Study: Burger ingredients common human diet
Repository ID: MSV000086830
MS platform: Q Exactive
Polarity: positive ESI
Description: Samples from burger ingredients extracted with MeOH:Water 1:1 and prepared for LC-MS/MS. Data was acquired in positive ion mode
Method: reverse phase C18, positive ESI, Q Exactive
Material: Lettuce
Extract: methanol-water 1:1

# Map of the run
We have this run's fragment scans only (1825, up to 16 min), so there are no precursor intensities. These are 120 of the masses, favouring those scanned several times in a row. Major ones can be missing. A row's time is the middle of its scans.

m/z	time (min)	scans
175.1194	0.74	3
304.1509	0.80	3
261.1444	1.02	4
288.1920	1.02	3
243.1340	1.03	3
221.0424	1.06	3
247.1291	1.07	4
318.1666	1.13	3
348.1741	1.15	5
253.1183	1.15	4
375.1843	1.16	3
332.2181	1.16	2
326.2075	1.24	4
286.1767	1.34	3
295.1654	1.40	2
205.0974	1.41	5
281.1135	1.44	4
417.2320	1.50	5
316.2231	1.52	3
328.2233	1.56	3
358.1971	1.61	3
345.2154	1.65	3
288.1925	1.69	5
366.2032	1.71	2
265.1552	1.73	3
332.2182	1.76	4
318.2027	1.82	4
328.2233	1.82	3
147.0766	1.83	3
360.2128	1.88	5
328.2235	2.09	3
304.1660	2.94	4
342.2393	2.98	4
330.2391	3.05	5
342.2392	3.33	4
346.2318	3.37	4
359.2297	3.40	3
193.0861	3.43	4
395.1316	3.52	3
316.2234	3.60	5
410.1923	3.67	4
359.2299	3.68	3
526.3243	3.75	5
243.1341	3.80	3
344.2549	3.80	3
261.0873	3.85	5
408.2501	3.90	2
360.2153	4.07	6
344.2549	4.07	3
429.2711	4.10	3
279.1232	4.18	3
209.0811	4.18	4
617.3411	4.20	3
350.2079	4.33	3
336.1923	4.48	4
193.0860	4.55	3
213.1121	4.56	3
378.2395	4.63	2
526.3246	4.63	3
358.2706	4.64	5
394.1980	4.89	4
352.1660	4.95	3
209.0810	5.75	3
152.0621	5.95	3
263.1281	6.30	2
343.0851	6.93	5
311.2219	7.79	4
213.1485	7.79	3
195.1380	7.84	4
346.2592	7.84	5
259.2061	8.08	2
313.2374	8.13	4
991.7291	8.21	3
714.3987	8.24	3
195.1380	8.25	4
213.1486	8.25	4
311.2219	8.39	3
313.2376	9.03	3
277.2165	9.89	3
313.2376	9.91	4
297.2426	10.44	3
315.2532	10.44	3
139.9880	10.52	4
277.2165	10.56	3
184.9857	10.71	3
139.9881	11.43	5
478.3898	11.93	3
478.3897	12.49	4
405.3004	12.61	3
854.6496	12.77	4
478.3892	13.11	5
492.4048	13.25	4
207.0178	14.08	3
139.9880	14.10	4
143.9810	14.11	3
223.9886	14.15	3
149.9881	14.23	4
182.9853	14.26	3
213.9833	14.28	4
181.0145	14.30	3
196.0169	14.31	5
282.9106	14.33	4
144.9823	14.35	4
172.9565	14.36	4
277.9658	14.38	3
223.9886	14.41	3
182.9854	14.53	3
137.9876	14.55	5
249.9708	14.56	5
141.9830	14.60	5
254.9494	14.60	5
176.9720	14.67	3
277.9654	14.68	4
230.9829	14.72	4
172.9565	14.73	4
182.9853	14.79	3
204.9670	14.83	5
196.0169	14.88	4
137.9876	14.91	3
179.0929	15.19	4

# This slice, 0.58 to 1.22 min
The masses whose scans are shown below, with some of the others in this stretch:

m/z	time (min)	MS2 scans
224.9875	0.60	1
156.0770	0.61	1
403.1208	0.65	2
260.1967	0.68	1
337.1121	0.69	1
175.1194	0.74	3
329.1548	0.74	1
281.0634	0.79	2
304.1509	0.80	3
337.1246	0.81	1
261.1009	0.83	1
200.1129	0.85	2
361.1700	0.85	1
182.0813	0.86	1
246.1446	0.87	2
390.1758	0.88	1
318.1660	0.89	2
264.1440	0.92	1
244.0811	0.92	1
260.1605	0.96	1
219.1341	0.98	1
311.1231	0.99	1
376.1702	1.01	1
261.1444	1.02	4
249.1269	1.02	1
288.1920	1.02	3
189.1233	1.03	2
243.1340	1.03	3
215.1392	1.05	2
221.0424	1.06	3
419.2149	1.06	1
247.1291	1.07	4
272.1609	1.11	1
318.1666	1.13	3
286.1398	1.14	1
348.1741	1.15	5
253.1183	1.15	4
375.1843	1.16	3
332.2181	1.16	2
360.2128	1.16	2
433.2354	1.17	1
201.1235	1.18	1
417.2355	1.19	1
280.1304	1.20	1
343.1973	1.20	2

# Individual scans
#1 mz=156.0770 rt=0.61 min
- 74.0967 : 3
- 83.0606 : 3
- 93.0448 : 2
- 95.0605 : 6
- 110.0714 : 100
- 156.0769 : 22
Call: Best structure, with high confidence: histidine, NC(Cc1c[nH]cn1)C(=O)O (C6H9N3O2, [M+H]+). Estimated probability 0.91.
Annotated peaks:
- 156.0769: C6H10N3O2+ (precursor)
- 110.0714: C5H8N3+ histidine immonium
- 95.0605: C5H7N2+
Chance of each structure for C6H9N3O2 [M+H]+:
- histidine, NC(Cc1c[nH]cn1)C(=O)O 91%
- not listed 9%

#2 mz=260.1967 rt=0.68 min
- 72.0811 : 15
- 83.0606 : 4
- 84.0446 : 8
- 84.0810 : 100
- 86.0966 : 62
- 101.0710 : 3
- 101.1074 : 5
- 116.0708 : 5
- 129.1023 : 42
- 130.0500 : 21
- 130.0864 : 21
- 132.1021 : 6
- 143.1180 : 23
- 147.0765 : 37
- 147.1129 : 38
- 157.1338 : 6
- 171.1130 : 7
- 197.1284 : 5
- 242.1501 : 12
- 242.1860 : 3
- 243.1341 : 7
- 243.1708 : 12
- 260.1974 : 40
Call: Ion C12H26N3O3+, likely [M+H]+ of C12H25N3O3; structure open. Estimated probability 0.98.
Annotated peaks:
- 260.1974: C12H26N3O3+ (precursor)
- 243.1708: C12H23N2O3+
- 197.1284: C10H17N2O2+
- 171.1130: C8H15N2O2+
- 157.1338: C8H17N2O+
- 147.1129: C6H15N2O2+
- 147.0765: C5H11N2O3+
- 143.1180: C7H15N2O+
- 132.1021: C6H14NO2+
- 130.0864: C6H12NO2+
- 130.0500: C5H8NO3+
- 129.1023: C6H13N2O+
- 116.0708: C5H10NO2+
- 101.1074: C5H13N2+
- 86.0966: C5H12N+
- 84.0810: C5H10N+
- 84.0446: C4H6NO+
- 83.0606: C4H7N2+
- 72.0811: C4H10N+
Chance of each structure for C12H25N3O3 [M+H]+:
- leucyllysine, CC(C)CC(N)C(=O)NC(CCCCN)C(=O)O 13%
- isoleucyl-lysine, CCC(C)C(N)C(=O)NC(CCCCN)C(=O)O 4%
- not listed 83%

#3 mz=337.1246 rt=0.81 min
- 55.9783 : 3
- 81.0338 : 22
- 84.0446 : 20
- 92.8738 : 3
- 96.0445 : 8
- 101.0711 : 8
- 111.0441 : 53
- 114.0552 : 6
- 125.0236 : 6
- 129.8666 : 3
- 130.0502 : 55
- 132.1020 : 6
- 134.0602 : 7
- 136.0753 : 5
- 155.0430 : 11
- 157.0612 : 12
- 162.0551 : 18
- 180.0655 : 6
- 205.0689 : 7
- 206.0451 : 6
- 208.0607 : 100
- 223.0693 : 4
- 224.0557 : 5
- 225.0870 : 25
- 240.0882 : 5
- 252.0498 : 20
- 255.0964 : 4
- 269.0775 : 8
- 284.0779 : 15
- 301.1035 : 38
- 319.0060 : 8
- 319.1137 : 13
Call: Ion C12H21N2O9+, likely [M+H]+ of C12H20N2O9; structure open. Estimated probability 0.97. Class: Carboxylic acids and derivatives.
Annotated peaks:
- 319.1137: C12H19N2O8+
- 301.1035: C12H17N2O7+
- 269.0775: C11H13N2O6+
- 252.0498: C11H10NO6+
- 225.0870: C10H13N2O4+
- 224.0557: C10H10NO5+
- 208.0607: C10H10NO4+
- 206.0451: C10H8NO4+
- 180.0655: C9H10NO3+
- 162.0551: C9H8NO2+
- 157.0612: C6H9N2O3+
- 136.0753: C8H10NO+
- 134.0602: C8H8NO+
- 132.1020: C6H14NO2+
- 130.0502: C5H8NO3+
- 125.0236: C6H5O3+
- 114.0552: C5H8NO2+
- 111.0441: C6H7O2+
- 101.0711: C4H9N2O+
- 96.0445: C5H6NO+
- 84.0446: C4H6NO+
- 81.0338: C5H5O+

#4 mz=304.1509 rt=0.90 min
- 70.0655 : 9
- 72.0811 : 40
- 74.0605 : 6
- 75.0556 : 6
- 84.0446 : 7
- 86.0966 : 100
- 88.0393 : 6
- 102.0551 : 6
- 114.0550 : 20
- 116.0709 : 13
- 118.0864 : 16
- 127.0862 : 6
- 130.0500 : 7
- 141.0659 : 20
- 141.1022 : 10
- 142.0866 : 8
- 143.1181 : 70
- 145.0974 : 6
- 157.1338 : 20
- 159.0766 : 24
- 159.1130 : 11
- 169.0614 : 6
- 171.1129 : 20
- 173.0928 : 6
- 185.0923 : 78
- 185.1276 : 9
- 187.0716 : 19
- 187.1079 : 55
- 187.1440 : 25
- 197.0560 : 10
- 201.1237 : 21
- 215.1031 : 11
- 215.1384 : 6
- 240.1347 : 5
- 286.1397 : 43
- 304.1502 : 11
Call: Ion C12H22N3O6+, likely [M+H]+ of C12H21N3O6; structure open. Estimated probability 0.99.
Annotated peaks:
- 304.1502: C12H22N3O6+ (precursor)
- 286.1397: C12H20N3O5+
- 240.1347: C11H18N3O3+
- 215.1384: C10H19N2O3+
- 215.1031: C9H15N2O4+
- 201.1237: C9H17N2O3+
- 187.1440: C9H19N2O2+
- 187.1079: C8H15N2O3+
- 187.0716: C7H11N2O4+
- 185.0923: C8H13N2O3+
- 173.0928: C7H13N2O3+
- 171.1129: C8H15N2O2+
- 169.0614: C7H9N2O3+
- 159.1130: C7H15N2O2+
- 159.0766: C6H11N2O3+
- 157.1338: C8H17N2O+
- 145.0974: C6H13N2O2+
- 143.1181: C7H15N2O+
- 142.0866: C7H12NO2+
- 141.1022: C7H13N2O+
- 141.0659: C6H9N2O2+
- 130.0500: C5H8NO3+
- 127.0862: C6H11N2O+
- 118.0864: C5H12NO2+
- 116.0709: C5H10NO2+
- 114.0550: C5H8NO2+
- 102.0551: C4H8NO2+
- 88.0393: C3H6NO2+
- 86.0966: C5H12N+
- 84.0446: C4H6NO+
- 75.0556: C2H7N2O+
- 74.0605: C3H8NO+
- 72.0811: C4H10N+
- 70.0655: C4H8N+

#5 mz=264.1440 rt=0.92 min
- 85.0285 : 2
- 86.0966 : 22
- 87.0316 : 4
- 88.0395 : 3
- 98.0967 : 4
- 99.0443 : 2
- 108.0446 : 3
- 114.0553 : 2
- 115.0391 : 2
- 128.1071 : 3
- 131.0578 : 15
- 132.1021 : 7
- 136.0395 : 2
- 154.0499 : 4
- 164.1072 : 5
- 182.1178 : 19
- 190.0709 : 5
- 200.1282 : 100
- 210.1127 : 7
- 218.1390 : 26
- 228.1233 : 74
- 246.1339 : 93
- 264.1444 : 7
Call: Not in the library, but it fragments like a known compound (CC(C)CC(NC(C=O)C(O)C(O)C(O)CO)C(=O)O) offset by -30.0106 = -CH2O. Ion C11H22NO6+, neutral C11H21NO6. Treat the relationship as a lead only.
Annotated peaks:
- 264.1444: C11H22NO6+ (precursor)
- 246.1339: C11H20NO5+
- 228.1233: C11H18NO4+
- 218.1390: C10H20NO4+
- 210.1127: C11H16NO3+
- 200.1282: C10H18NO3+
- 190.0709: C7H12NO5+
- 182.1178: C10H16NO2+
- 164.1072: C10H14NO+
- 132.1021: C6H14NO2+
- 128.1071: C7H14NO+
- 114.0553: C5H8NO2+
- 99.0443: C5H7O2+
- 98.0967: C6H12N+
- 88.0395: C3H6NO2+
- 86.0966: C5H12N+
- 85.0285: C4H5O2+

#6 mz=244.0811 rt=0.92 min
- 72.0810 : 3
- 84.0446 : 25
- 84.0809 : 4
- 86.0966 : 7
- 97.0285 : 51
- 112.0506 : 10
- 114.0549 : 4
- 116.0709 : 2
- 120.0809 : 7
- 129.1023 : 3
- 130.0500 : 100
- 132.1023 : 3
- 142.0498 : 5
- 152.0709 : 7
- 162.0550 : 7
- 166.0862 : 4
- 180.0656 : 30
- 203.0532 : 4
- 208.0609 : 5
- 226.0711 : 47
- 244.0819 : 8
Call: Ion C10H14NO6+, likely [M+H]+ of C10H13NO6; structure open. Estimated probability 0.96.
Annotated peaks:
- 244.0819: C10H14NO6+ (precursor)
- 226.0711: C10H12NO5+
- 208.0609: C10H10NO4+
- 180.0656: C9H10NO3+
- 162.0550: C9H8NO2+
- 152.0709: C8H10NO2+
- 142.0498: C6H8NO3+
- 130.0500: C5H8NO3+
- 120.0809: C8H10N+
- 114.0549: C5H8NO2+
- 97.0285: C5H5O2+
- 84.0809: C5H10N+
- 84.0446: C4H6NO+

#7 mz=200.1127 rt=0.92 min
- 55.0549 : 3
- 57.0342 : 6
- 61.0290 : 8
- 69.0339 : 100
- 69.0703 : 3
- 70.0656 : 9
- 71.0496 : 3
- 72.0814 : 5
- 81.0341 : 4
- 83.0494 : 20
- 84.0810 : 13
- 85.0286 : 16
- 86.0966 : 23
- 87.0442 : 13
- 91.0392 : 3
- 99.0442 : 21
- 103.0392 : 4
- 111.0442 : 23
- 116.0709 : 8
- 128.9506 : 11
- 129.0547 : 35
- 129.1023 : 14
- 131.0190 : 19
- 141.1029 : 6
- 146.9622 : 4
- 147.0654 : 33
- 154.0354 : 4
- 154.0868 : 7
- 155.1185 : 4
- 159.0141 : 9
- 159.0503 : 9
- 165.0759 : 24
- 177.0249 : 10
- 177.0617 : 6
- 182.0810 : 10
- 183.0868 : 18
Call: The ion is C6H18NO6+. Estimated probability 1.00.
Annotated peaks:
- 183.0868: C6H15O6+
- 165.0759: C6H13O5+
- 147.0654: C6H11O4+
- 129.0547: C6H9O3+
- 111.0442: C6H7O2+
- 99.0442: C5H7O2+
- 87.0442: C4H7O2+
- 85.0286: C4H5O2+
- 83.0494: C5H7O+
- 69.0339: C4H5O+
- 61.0290: C2H5O2+
- 57.0342: C3H5O+

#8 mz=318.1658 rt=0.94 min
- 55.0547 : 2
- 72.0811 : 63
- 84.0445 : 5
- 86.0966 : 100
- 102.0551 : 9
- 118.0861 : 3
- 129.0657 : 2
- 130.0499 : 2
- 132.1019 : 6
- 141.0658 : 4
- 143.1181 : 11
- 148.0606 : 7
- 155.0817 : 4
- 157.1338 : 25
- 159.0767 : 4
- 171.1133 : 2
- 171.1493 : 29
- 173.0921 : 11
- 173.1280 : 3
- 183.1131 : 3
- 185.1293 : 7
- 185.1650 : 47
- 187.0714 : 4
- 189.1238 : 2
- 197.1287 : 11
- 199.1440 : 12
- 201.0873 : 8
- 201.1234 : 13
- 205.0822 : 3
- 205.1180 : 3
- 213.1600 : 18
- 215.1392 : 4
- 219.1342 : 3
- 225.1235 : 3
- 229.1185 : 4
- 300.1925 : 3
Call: Ion C13H24N3O6+, likely [M+H]+ of C13H23N3O6; structure open. Estimated probability 0.98.
Annotated peaks:
- 229.1185: C10H17N2O4+
- 215.1392: C10H19N2O3+
- 213.1600: C11H21N2O2+
- 201.1234: C9H17N2O3+
- 201.0873: C8H13N2O4+
- 199.1440: C10H19N2O2+
- 197.1287: C10H17N2O2+
- 185.1650: C10H21N2O+
- 185.1293: C9H17N2O2+
- 173.0921: C7H13N2O3+
- 171.1493: C9H19N2O+
- 159.0767: C6H11N2O3+
- 157.1338: C8H17N2O+
- 155.0817: C7H11N2O2+
- 148.0606: C5H10NO4+
- 143.1181: C7H15N2O+
- 132.1019: C6H14NO2+
- 102.0551: C4H8NO2+
- 86.0966: C5H12N+
- 84.0445: C4H6NO+
- 72.0811: C4H10N+
Chance of each structure for C13H23N3O6 [M+H]+:
- Ala-Val-Glu, CC(N)C(=O)NC(C(=O)NC(CCC(=O)O)C(=O)O)C(C)C 9%
- Val-Ala-Glu, CC(NC(=O)C(N)C(C)C)C(=O)NC(CCC(=O)O)C(=O)O 7%
- Gly-Ile-Glu, CCC(C)C(NC(=O)CN)C(=O)NC(CCC(=O)O)C(=O)O 3%
- not listed 81%

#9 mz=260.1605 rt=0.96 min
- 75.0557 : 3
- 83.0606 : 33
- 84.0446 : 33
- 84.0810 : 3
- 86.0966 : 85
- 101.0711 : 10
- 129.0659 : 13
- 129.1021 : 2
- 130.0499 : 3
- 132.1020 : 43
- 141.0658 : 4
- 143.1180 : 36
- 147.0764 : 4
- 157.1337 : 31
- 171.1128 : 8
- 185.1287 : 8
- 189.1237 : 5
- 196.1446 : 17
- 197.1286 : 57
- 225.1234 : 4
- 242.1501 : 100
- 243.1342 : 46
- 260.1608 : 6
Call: Ion C11H22N3O4+, likely [M+H]+ of C11H21N3O4; structure open. Estimated probability 0.99.
Annotated peaks:
- 260.1608: C11H22N3O4+ (precursor)
- 243.1342: C11H19N2O4+
- 242.1501: C11H20N3O3+
- 225.1234: C11H17N2O3+
- 197.1286: C10H17N2O2+
- 196.1446: C10H18N3O+
- 189.1237: C8H17N2O3+
- 185.1287: C9H17N2O2+
- 171.1128: C8H15N2O2+
- 157.1337: C8H17N2O+
- 143.1180: C7H15N2O+
- 132.1020: C6H14NO2+
- 129.0659: C5H9N2O2+
- 101.0711: C4H9N2O+
- 86.0966: C5H12N+
- 84.0446: C4H6NO+
- 83.0606: C4H7N2+
Chance of each structure for C11H21N3O4 [M+H]+:
- Gln-Ile, CCC(C)C(NC(=O)C(N)CCC(N)=O)C(=O)O 10%
- Gln-Leu, CC(C)CC(NC(=O)C(N)CCC(N)=O)C(=O)O 6%
- not listed 84%

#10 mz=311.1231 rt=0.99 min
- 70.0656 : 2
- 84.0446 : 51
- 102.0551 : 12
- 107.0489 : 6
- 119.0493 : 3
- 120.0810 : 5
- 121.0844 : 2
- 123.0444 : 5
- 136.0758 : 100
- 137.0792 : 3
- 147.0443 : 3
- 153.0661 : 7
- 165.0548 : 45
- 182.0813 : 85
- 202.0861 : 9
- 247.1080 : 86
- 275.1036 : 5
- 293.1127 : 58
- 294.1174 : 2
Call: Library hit: alpha-Glutamyl-Tyrosine; C14H18N2O6; [M+H]+; NC(CCC(=O)O)C(O)=NC(Cc1ccc(O)cc1)C(=O)O.
Annotated peaks:
- 293.1127: C14H17N2O5+
- 247.1080: C13H15N2O3+
- 202.0861: C12H12NO2+
- 182.0813: C9H12NO3+
- 165.0548: C9H9O3+ (piece *C(Cc1ccc(O)cc1)C(=O)O)
- 153.0661: C7H9N2O2+
- 136.0758: C8H10NO+ tyrosine immonium
- 102.0551: C4H8NO2+ (piece *C(N)CCC(=O)O)
- 84.0446: C4H6NO+

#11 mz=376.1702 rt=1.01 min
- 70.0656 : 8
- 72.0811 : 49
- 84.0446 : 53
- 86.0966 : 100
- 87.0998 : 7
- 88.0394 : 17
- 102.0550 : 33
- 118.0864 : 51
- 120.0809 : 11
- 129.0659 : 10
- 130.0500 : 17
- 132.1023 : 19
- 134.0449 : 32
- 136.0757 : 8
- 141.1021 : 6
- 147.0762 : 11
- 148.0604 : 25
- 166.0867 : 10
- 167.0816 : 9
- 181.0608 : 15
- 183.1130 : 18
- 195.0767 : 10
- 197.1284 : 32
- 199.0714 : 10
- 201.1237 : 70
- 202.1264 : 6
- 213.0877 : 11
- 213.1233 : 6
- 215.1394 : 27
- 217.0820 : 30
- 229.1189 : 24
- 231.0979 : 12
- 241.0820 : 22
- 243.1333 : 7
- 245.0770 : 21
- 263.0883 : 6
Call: Ion C15H26N3O8+, likely [M+H]+ of C15H25N3O8; structure open. Estimated probability 0.95.
Annotated peaks:
- 263.0883: C9H15N2O7+
- 245.0770: C9H13N2O6+
- 243.1333: C11H19N2O4+
- 241.0820: C10H13N2O5+
- 231.0979: C9H15N2O5+
- 229.1189: C10H17N2O4+
- 217.0820: C8H13N2O5+
- 215.1394: C10H19N2O3+
- 213.1233: C10H17N2O3+
- 213.0877: C9H13N2O4+
- 201.1237: C9H17N2O3+
- 199.0714: C8H11N2O4+
- 197.1284: C10H17N2O2+
- 195.0767: C9H11N2O3+
- 183.1130: C9H15N2O2+
- 181.0608: C8H9N2O3+
- 167.0816: C8H11N2O2+
- 166.0867: C9H12NO2+
- 148.0604: C5H10NO4+
- 147.0762: C5H11N2O3+
- 141.1021: C7H13N2O+
- 136.0757: C8H10NO+
- 134.0449: C4H8NO4+
- 132.1023: C6H14NO2+
- 130.0500: C5H8NO3+
- 129.0659: C5H9N2O2+
- 120.0809: C8H10N+
- 118.0864: C5H12NO2+
- 102.0550: C4H8NO2+
- 88.0394: C3H6NO2+
- 86.0966: C5H12N+
- 84.0446: C4H6NO+
- 72.0811: C4H10N+
- 70.0656: C4H8N+

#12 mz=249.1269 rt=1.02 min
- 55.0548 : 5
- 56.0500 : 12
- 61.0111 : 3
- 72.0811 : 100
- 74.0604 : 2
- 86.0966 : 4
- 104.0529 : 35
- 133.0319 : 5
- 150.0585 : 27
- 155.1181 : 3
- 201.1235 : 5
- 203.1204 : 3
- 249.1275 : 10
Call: C10H20N2O3S, [M+H]+, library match (level 2). SMILES CSCCC(NC(=O)C(N)C(C)C)C(=O)O.
Annotated peaks:
- 249.1275: C10H21N2O3S+ (precursor)
- 201.1235: C9H17N2O3+
- 155.1181: C8H15N2O+
- 150.0585: C5H12NO2S+ (piece *NC(CCSC)C(=O)O)
- 133.0319: C5H9O2S+ (piece *C(CCSC)C(=O)O)
- 104.0529: C4H10NS+
- 86.0966: C5H12N+
- 72.0811: C4H10N+ valine immonium
- 56.0500: C3H6N+
- 55.0548: C4H7+

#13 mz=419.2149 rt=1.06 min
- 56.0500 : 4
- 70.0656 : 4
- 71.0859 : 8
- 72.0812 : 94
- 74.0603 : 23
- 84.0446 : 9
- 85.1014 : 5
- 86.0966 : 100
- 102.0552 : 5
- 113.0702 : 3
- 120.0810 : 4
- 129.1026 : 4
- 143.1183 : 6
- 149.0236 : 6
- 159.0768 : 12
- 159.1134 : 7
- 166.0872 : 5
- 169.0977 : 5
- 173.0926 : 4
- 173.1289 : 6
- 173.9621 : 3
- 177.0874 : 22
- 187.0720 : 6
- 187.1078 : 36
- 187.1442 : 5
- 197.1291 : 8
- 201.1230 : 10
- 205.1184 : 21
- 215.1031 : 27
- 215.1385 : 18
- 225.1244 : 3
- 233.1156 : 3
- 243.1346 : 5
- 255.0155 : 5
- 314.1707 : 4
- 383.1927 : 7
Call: Ion C17H31N4O8+, likely [M+H]+ of C17H30N4O8; structure open. Estimated probability 0.92.
Annotated peaks:
- 383.1927: C17H27N4O6+
- 243.1346: C11H19N2O4+
- 215.1385: C10H19N2O3+
- 215.1031: C9H15N2O4+
- 205.1184: C8H17N2O4+
- 201.1230: C9H17N2O3+
- 197.1291: C10H17N2O2+
- 187.1442: C9H19N2O2+
- 187.1078: C8H15N2O3+
- 187.0720: C7H11N2O4+
- 177.0874: C6H13N2O4+
- 173.1289: C8H17N2O2+
- 173.0926: C7H13N2O3+
- 169.0977: C8H13N2O2+
- 166.0872: C9H12NO2+
- 159.1134: C7H15N2O2+
- 159.0768: C6H11N2O3+
- 149.0236: C8H5O3+
- 143.1183: C7H15N2O+
- 120.0810: C8H10N+
- 102.0552: C4H8NO2+
- 86.0966: C5H12N+
- 85.1014: C6H13+
- 84.0446: C4H6NO+
- 74.0603: C3H8NO+
- 72.0812: C4H10N+
- 71.0859: C5H11+
- 70.0656: C4H8N+

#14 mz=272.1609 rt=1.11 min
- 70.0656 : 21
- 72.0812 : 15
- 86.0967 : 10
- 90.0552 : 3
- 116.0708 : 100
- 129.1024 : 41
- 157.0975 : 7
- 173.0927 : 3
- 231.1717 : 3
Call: Ion C12H22N3O4+, likely [M+H]+ of C12H21N3O4; structure open. Estimated probability 0.99.
Annotated peaks:
- 157.0975: C7H13N2O2+
- 129.1024: C6H13N2O+
- 116.0708: C5H10NO2+
- 86.0967: C5H12N+
- 72.0812: C4H10N+
- 70.0656: C4H8N+
Chance of each structure for C12H21N3O4 [M+H]+:
- Val-Gly-Pro, CC(C)C(N)C(=O)NCC(=O)N1CCCC1C(=O)O 8%
- Gly-Val-Pro, CC(C)C(NC(=O)CN)C(=O)N1CCCC1C(=O)O 8%
- not listed 84%

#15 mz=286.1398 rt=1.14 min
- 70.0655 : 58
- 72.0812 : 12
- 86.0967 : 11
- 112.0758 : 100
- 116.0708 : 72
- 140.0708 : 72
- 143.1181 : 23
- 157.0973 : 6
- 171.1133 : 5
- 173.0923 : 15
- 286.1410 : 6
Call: Ion C12H20N3O5+, likely [M+H]+ of C12H19N3O5; structure open. Estimated probability 0.94.
Annotated peaks:
- 286.1410: C12H20N3O5+ (precursor)
- 173.0923: C7H13N2O3+
- 171.1133: C8H15N2O2+
- 157.0973: C7H13N2O2+
- 143.1181: C7H15N2O+
- 140.0708: C7H10NO2+
- 116.0708: C5H10NO2+
- 112.0758: C6H10NO+
- 86.0967: C5H12N+
- 72.0812: C4H10N+
- 70.0655: C4H8N+
Chance of each structure for C12H19N3O5 [M+H]+:
- CC(=O)N1CCCC1C(=O)NC(CCC(N)=O)C(=O)O (in silico) 15%
- not listed 85%

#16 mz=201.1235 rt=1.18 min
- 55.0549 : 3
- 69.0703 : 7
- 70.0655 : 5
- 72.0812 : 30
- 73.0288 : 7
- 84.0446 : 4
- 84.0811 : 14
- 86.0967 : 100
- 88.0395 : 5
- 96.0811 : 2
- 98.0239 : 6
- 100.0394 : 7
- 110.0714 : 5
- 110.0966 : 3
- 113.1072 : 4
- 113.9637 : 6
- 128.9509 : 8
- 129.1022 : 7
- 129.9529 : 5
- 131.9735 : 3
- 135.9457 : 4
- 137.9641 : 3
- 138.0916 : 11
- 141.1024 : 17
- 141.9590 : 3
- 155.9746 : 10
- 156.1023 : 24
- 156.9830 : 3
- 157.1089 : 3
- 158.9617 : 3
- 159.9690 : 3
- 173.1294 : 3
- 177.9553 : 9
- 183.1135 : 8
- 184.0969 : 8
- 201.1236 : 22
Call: The ion is C9H17N2O3+. Estimated probability 0.93.
Annotated peaks:
- 201.1236: C9H17N2O3+ (precursor)
- 184.0969: C9H14NO3+
- 183.1135: C9H15N2O2+
- 156.1023: C8H14NO2+
- 141.1024: C7H13N2O+
- 138.0916: C8H12NO+
- 129.1022: C6H13N2O+
- 100.0394: C4H6NO2+
- 98.0239: C4H4NO2+
- 88.0395: C3H6NO2+
- 86.0967: C5H12N+
- 84.0811: C5H10N+
- 84.0446: C4H6NO+
- 73.0288: C3H5O2+
- 72.0812: C4H10N+
- 70.0655: C4H8N+
- 69.0703: C5H9+

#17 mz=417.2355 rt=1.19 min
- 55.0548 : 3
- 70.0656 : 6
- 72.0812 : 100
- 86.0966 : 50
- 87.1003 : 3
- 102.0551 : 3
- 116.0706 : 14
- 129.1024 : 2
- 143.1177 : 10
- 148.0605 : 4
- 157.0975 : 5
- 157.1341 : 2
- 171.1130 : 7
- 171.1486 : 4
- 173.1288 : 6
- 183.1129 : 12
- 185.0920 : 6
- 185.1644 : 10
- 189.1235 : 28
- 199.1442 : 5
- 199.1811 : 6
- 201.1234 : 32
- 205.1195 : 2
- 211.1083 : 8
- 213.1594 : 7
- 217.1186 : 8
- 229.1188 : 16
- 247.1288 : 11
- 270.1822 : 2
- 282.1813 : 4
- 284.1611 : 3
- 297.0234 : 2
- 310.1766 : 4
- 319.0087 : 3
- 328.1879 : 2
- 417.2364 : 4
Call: Ion C18H33N4O7+, likely [M+H]+ of C18H32N4O7; structure open. Estimated probability 0.94.
Annotated peaks:
- 417.2364: C18H33N4O7+ (precursor)
- 310.1766: C15H24N3O4+
- 247.1288: C10H19N2O5+
- 229.1188: C10H17N2O4+
- 217.1186: C9H17N2O4+
- 213.1594: C11H21N2O2+
- 211.1083: C10H15N2O3+
- 201.1234: C9H17N2O3+
- 199.1811: C11H23N2O+
- 199.1442: C10H19N2O2+
- 189.1235: C8H17N2O3+
- 185.1644: C10H21N2O+
- 185.0920: C8H13N2O3+
- 183.1129: C9H15N2O2+
- 173.1288: C8H17N2O2+
- 171.1486: C9H19N2O+
- 171.1130: C8H15N2O2+
- 157.0975: C7H13N2O2+
- 143.1177: C7H15N2O+
- 116.0706: C5H10NO2+
- 86.0966: C5H12N+
- 72.0812: C4H10N+
- 70.0656: C4H8N+

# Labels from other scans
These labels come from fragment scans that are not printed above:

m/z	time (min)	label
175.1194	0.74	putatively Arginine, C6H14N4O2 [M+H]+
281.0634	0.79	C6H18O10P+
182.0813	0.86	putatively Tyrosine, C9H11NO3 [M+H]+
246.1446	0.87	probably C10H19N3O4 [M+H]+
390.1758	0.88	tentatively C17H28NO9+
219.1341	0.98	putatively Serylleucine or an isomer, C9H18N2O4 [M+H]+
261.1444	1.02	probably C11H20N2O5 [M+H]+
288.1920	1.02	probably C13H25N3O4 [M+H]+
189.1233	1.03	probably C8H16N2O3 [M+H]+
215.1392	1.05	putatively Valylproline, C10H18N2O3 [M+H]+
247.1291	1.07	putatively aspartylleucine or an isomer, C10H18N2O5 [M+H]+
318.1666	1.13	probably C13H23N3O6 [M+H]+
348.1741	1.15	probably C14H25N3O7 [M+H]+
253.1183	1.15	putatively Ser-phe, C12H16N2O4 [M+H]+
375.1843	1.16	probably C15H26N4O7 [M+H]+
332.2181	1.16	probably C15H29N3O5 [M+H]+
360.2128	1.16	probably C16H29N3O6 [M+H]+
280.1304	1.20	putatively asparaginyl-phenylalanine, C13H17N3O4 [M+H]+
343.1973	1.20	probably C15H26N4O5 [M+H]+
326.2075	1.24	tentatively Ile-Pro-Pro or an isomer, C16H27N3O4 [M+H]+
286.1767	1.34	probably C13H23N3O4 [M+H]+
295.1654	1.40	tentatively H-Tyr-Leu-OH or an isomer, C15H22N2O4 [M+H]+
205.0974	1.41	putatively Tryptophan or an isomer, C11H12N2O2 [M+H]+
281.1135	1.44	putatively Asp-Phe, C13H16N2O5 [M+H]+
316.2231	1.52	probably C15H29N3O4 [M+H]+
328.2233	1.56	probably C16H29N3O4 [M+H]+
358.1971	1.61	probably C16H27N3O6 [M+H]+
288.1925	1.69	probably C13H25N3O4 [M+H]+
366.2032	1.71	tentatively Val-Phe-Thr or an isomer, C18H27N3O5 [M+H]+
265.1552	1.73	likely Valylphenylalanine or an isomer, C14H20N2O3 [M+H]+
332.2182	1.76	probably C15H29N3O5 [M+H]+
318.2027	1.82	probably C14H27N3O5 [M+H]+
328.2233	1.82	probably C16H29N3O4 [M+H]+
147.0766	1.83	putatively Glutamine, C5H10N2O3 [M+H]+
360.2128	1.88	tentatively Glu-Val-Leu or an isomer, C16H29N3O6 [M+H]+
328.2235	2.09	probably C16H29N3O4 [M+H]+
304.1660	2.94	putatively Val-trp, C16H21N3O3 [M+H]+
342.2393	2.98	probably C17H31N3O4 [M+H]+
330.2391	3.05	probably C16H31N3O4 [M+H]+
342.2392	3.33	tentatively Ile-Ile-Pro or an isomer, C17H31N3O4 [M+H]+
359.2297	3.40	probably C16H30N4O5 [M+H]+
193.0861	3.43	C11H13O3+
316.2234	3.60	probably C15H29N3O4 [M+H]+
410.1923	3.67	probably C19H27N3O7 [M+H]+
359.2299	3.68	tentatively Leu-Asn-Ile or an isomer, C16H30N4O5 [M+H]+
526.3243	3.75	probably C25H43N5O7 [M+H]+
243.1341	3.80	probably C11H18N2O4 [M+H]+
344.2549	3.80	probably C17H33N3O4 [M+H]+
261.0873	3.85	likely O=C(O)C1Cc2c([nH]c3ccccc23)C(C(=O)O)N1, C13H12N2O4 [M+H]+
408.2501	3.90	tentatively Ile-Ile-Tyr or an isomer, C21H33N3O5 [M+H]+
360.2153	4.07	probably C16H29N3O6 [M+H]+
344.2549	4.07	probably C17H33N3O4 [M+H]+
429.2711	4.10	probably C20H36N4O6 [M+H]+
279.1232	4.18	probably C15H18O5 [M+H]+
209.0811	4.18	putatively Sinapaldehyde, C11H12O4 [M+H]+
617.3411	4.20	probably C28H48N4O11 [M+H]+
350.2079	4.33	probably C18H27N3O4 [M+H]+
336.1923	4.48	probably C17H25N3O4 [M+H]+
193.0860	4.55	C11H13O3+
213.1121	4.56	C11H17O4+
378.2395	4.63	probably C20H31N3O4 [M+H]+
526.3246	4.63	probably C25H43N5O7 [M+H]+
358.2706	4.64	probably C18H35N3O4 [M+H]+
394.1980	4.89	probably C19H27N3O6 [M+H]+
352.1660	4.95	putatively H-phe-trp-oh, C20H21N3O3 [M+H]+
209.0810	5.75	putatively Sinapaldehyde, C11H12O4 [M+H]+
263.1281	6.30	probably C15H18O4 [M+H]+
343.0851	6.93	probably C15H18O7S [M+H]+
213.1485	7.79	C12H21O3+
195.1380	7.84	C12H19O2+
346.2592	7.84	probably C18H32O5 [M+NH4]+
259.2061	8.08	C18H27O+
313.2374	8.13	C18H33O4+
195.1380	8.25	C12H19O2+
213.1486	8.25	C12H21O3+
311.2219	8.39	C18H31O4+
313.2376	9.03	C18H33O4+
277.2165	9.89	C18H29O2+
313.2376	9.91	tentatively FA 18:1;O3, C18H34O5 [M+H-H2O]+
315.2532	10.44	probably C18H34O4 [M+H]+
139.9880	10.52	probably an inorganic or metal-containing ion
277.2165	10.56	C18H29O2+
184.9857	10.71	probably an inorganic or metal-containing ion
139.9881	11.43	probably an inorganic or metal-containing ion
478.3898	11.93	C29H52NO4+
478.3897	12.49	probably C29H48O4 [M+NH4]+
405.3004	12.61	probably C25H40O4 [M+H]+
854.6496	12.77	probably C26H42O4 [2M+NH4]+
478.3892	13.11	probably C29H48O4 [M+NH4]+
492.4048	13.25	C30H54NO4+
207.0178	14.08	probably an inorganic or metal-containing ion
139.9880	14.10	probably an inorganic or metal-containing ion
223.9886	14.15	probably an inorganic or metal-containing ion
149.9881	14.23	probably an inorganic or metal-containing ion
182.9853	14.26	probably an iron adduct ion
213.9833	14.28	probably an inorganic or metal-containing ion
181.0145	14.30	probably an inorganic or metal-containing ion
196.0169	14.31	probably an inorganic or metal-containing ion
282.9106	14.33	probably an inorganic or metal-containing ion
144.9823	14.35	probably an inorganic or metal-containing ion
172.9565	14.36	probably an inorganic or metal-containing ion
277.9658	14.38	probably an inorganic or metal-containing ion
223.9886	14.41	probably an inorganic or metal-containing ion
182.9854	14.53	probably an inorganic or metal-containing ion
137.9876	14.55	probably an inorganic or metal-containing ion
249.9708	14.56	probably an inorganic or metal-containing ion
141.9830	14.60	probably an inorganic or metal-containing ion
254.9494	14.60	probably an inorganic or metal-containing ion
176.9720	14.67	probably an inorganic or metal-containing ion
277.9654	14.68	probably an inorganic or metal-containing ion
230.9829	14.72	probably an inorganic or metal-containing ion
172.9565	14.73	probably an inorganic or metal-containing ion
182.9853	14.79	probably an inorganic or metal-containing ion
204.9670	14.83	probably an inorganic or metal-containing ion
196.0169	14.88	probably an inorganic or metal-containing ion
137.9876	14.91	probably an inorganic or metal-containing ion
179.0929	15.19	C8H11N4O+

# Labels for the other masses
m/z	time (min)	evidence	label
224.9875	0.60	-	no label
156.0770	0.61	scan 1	histidine, C6H9N3O2 [M+H]+
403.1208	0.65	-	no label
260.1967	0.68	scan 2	probably C12H25N3O3 [M+H]+
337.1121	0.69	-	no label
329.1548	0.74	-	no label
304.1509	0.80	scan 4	probably C12H21N3O6 [M+H]+
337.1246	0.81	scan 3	probably C12H20N2O9 [M+H]+
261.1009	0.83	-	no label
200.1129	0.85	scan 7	C6H18NO6+
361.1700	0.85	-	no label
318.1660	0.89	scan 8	probably C13H23N3O6 [M+H]+
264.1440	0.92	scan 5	C11H22NO6+
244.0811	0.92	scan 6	probably C10H13NO6 [M+H]+
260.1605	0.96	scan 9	probably C11H21N3O4 [M+H]+
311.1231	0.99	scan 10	putatively alpha-Glutamyl-Tyrosine, C14H18N2O6 [M+H]+
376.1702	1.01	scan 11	probably C15H25N3O8 [M+H]+
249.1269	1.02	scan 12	putatively CSCCC(NC(=O)C(N)C(C)C)C(=O)O, C10H20N2O3S [M+H]+
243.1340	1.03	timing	probably [M+H-NH3]+ of the molecule that gives 260.1605 (C11H21N3O4)
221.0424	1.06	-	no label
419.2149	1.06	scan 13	probably C17H30N4O8 [M+H]+
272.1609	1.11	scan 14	probably C12H21N3O4 [M+H]+
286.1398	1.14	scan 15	probably C12H19N3O5 [M+H]+
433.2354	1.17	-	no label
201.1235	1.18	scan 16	C9H17N2O3+
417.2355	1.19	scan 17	probably C18H32N4O7 [M+H]+
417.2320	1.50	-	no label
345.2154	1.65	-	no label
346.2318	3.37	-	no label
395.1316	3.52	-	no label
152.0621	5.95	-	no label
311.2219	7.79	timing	probably [M+H-H2O]+ of the molecule that gives 346.2592 (C18H32O5)
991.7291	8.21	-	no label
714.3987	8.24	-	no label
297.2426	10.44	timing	probably [M+H-H2O]+ of the molecule that gives 315.2532 (C18H34O4)
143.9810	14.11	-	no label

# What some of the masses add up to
- At 0.96 min, 2 masses probably come from one molecule, C11H21N3O4: 260.1605 [M+H]+ and 243.1340 [M+H-NH3]+.
- At 7.84 min, 2 masses probably come from one molecule, C18H32O5: 346.2592 [M+NH4]+ and 311.2219 [M+H-H2O]+.
- At 10.44 min, 2 masses probably come from one molecule, C18H34O4: 315.2532 [M+H]+ and 297.2426 [M+H-H2O]+.